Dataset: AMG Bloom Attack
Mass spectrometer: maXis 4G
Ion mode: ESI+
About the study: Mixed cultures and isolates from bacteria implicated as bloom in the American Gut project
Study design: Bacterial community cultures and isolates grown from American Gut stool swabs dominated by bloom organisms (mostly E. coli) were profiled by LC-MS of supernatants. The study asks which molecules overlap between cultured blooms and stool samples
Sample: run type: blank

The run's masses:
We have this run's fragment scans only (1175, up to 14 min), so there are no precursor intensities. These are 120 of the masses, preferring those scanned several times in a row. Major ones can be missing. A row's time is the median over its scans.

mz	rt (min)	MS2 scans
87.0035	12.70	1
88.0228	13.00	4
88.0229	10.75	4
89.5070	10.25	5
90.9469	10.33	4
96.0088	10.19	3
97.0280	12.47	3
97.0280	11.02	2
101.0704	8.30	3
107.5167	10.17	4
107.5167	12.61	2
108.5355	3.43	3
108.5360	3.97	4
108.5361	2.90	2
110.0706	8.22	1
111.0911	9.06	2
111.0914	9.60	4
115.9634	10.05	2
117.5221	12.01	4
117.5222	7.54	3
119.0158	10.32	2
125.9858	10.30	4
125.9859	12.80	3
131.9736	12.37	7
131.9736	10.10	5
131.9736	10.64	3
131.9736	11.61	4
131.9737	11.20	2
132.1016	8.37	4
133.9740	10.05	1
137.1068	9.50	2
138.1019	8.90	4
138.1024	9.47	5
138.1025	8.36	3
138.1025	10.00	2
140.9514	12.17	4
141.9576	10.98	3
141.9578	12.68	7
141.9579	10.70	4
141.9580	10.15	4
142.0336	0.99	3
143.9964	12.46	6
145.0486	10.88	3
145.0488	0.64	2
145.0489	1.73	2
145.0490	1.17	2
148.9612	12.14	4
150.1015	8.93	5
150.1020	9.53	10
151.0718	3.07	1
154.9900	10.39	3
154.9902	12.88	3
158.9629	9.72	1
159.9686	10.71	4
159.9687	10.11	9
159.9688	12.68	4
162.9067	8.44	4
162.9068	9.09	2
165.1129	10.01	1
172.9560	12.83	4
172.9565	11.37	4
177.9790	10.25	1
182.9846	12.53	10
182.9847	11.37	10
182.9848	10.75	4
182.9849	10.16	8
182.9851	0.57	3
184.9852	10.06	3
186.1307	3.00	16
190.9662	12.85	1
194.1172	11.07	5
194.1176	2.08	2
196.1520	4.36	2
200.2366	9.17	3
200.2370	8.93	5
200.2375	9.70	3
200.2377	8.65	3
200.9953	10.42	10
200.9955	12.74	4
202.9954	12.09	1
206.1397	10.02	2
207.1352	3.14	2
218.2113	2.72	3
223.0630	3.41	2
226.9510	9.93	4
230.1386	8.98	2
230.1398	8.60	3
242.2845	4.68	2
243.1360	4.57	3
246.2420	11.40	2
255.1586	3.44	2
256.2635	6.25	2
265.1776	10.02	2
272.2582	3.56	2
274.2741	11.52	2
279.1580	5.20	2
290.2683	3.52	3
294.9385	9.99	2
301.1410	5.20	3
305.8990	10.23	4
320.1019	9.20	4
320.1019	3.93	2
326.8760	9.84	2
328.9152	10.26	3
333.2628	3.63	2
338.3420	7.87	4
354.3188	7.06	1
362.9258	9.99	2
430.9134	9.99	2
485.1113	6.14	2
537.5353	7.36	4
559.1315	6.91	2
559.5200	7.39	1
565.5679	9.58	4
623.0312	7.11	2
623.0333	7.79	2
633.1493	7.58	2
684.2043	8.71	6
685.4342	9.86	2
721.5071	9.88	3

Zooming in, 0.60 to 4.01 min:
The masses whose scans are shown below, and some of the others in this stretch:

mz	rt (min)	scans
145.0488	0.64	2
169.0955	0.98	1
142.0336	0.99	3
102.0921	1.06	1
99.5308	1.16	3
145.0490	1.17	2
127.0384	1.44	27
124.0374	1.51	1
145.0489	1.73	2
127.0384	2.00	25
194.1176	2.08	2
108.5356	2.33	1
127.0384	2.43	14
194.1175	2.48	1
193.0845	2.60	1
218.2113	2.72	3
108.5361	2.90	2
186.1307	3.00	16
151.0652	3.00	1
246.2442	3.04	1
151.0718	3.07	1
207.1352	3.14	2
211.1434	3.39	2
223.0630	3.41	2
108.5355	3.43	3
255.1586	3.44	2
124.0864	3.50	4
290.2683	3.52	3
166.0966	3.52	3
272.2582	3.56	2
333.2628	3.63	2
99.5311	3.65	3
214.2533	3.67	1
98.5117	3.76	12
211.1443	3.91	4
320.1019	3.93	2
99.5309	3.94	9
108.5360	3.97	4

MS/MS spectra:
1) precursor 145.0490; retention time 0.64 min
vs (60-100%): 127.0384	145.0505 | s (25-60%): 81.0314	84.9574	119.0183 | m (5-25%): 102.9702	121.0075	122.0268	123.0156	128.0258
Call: Tentative composition C6H9O4+. Another ion of the same compound would help confirm this.

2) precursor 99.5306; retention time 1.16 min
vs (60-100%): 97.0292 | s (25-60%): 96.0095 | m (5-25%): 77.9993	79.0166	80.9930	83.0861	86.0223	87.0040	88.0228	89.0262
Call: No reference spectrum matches. No formula scored well.

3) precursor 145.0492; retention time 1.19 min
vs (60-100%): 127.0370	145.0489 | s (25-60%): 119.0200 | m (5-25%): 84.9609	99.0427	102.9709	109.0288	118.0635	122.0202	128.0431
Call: Composition C6H9O4+; not identified further.

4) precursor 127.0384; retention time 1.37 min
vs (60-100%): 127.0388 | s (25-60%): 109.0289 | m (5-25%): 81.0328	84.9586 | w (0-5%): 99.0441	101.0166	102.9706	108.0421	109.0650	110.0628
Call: Composition C6H7O3+; not identified further.
Annotated peaks: 81.0328 C5H5O+; 99.0441 C5H7O2+; 109.0289 C6H5O2+; 127.0388 precursor

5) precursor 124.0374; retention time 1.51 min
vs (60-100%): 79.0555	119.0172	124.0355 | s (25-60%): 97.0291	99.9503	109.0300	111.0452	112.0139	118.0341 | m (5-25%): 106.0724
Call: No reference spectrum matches. No formula scored well.

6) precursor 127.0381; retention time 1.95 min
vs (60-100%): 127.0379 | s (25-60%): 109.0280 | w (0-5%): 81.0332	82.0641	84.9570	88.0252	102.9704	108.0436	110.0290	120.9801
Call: Composition C6H7O3+; not identified further.
Annotated peaks: 81.0332 C5H5O+; 109.0280 C6H5O2+; 127.0379 precursor

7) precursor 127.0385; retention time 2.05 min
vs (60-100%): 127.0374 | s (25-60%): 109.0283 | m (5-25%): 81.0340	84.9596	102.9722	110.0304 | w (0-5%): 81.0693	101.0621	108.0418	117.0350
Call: Composition C6H7O3+; not identified further.
Annotated peaks: 81.0340 C5H5O+; 109.0283 C6H5O2+; 127.0374 precursor

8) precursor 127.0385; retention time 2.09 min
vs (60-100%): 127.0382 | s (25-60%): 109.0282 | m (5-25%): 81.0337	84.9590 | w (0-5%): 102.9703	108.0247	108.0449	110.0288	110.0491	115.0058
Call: Composition C6H7O3+; not identified further.
Annotated peaks: 81.0337 C5H5O+; 109.0282 C6H5O2+; 127.0382 precursor

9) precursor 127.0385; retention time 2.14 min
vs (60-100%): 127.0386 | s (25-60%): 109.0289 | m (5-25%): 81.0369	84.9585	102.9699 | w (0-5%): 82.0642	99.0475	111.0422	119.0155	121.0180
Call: Composition C6H7O3+; not identified further.
Annotated peaks: 109.0289 C6H5O2+; 127.0386 precursor

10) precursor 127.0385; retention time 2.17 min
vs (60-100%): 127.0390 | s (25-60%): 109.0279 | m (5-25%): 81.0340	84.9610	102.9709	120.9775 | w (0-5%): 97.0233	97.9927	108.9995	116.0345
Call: Composition C6H7O3+; not identified further.
Annotated peaks: 81.0340 C5H5O+; 109.0279 C6H5O2+; 127.0390 precursor

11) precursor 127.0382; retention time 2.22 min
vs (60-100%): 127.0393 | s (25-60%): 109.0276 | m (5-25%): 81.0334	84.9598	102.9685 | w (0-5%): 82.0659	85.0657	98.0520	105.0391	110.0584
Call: Composition C6H7O3+; not identified further.
Annotated peaks: 81.0334 C5H5O+; 109.0276 C6H5O2+; 127.0393 precursor

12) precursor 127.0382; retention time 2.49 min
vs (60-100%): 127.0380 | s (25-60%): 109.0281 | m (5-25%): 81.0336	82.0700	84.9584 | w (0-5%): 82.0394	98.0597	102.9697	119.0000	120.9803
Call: Composition C6H7O3+; not identified further.
Annotated peaks: 81.0336 C5H5O+; 109.0281 C6H5O2+; 127.0380 precursor

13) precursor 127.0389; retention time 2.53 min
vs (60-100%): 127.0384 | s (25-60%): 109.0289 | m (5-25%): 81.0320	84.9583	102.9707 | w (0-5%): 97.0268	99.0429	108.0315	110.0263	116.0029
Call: Composition C6H7O3+; not identified further.
Annotated peaks: 81.0320 C5H5O+; 97.0268 C5H5O2+; 99.0429 C5H7O2+; 109.0289 C6H5O2+; 127.0384 precursor

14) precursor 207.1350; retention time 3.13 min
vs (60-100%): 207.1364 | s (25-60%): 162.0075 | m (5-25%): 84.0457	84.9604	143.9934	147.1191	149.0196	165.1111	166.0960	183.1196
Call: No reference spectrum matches. No formula scored well.

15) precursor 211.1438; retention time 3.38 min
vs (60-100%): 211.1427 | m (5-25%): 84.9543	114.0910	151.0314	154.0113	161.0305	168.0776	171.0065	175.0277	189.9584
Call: Tentative composition C11H19N2O2+. This scan alone may not settle the call. Much of the strong signal is not assigned to this ion.

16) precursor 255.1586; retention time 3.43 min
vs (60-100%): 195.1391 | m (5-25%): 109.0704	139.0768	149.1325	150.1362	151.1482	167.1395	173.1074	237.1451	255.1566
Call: Tentative composition C14H23O4+. This scan alone may not settle the call.
Annotated peaks: 149.1325 C11H17+; 151.1482 C11H19+; 195.1391 C12H19O2+; 255.1566 precursor

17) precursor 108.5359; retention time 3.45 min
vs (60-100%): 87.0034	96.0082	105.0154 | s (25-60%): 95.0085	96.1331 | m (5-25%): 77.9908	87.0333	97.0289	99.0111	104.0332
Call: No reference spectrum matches. No formula scored well.

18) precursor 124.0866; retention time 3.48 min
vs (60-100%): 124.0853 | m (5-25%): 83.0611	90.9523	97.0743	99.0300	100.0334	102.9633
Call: Tentative composition C6H10N3+.

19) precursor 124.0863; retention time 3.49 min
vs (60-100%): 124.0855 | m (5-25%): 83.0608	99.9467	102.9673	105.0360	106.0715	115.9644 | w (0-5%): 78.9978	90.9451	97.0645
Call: Tentative composition C6H10N3+. This scan alone may not settle the call.

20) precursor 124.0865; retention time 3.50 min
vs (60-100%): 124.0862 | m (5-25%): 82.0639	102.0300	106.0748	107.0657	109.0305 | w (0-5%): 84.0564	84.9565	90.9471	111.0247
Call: Tentative composition C6H10N3+. This scan alone may not settle the call.

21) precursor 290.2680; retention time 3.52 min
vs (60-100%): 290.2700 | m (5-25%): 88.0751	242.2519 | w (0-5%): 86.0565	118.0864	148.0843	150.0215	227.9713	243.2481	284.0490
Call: Tentative composition C16H36NO3+. This scan alone may not settle the call.

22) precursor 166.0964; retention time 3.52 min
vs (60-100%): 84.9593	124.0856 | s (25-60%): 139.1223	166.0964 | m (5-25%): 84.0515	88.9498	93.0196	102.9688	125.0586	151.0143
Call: Tentative composition C8H12N3O+. This scan alone may not settle the call. Much of the strong signal is not assigned to this ion.

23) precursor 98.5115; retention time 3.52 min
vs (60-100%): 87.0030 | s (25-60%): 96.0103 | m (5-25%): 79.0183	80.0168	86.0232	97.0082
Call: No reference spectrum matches. No formula scored well.

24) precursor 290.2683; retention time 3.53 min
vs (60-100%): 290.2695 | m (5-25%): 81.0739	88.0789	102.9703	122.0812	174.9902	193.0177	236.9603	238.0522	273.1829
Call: Tentative composition C16H36NO3+. This scan alone may not settle the call.

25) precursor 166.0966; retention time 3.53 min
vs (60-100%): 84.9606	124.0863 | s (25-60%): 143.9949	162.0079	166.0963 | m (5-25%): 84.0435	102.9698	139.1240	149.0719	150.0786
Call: Tentative composition C8H12N3O+. This scan alone may not settle the call. Much of the strong signal is not assigned to this ion.

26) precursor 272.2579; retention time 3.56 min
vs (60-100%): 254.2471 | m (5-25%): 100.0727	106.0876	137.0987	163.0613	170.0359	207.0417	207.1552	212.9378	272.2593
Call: Composition C16H34NO2+; not identified further. Much of the strong signal is not assigned to this ion.

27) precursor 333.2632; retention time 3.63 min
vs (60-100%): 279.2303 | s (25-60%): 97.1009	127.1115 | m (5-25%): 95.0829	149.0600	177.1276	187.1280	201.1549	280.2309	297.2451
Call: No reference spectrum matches. No formula scored well. Precursor loses 3 H2O to 279.2303.

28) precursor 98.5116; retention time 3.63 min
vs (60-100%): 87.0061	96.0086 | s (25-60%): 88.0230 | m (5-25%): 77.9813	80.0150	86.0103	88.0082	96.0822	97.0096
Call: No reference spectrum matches. No formula scored well.

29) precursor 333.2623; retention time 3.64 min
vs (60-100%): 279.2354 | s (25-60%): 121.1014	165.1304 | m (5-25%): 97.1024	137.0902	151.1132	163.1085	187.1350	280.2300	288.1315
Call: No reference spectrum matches. No formula scored well.

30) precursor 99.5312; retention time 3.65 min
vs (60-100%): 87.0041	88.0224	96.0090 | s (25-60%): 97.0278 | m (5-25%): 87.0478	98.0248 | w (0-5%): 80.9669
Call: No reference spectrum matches. No formula scored well.

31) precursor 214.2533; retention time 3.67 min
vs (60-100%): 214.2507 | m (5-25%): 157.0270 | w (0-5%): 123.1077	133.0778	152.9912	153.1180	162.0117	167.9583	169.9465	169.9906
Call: Tentative composition C14H32N+.

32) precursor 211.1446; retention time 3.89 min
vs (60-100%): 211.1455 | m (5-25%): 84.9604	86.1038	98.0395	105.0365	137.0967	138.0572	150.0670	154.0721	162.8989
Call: Composition C11H19N2O2+; not identified further. This scan alone may not settle the call.

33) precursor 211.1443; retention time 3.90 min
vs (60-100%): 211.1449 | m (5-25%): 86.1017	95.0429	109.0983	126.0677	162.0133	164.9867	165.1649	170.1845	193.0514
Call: Composition C11H19N2O2+; not identified further. This scan alone may not settle the call.

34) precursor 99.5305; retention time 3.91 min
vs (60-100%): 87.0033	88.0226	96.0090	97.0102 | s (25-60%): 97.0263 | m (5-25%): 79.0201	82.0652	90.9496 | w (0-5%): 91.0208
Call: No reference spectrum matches. No formula scored well.

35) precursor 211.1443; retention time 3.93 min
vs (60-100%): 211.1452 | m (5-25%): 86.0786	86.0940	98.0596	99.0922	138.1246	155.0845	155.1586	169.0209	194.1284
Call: Tentative composition C11H19N2O2+. Much of the strong signal is not assigned to this ion.

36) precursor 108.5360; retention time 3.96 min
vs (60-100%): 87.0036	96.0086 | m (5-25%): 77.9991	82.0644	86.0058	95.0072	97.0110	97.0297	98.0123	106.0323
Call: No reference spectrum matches. No formula scored well.

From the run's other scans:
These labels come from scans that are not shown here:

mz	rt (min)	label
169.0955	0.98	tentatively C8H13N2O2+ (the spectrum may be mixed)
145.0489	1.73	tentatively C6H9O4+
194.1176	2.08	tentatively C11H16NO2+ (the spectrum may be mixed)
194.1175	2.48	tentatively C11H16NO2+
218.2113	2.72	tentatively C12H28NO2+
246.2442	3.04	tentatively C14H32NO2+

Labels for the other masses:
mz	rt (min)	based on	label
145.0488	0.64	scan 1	tentatively C6H9O4+
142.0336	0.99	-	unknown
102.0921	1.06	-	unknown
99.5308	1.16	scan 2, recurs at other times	unknown (perhaps background, or a peak's tail)
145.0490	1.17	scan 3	probably C6H9O4+
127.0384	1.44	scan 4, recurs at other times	C6H7O3+ (perhaps background, or a peak's tail)
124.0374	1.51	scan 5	unknown
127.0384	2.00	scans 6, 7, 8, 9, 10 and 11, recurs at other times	C6H7O3+ (perhaps background, or a peak's tail)
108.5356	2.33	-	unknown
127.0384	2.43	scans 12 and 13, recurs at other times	C6H7O3+ (perhaps background, or a peak's tail)
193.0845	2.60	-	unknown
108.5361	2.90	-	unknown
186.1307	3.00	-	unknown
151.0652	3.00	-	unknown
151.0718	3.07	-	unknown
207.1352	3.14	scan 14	unknown
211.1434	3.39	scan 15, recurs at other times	tentatively C11H19N2O2+ (the spectrum may be mixed) (perhaps background, or a peak's tail)
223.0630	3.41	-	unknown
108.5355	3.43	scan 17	unknown
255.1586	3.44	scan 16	tentatively C14H23O4+
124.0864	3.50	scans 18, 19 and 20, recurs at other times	tentatively C6H10N3+ (perhaps background, or a peak's tail)
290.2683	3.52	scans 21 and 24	tentatively C16H36NO3+
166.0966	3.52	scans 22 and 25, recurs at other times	tentatively C8H12N3O+ (the spectrum may be mixed) (perhaps background, or a peak's tail)
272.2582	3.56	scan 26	probably C16H34NO2+ (the spectrum may be mixed)
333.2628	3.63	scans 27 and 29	unknown
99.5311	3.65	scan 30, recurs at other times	unknown (perhaps background, or a peak's tail)
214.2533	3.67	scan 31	tentatively C14H32N+
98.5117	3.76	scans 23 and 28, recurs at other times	unknown (perhaps background, or a peak's tail)
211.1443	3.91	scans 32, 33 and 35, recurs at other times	probably C11H19N2O2+ (perhaps background, or a peak's tail)
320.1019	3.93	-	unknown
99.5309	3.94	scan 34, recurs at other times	unknown (perhaps background, or a peak's tail)
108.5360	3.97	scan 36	unknown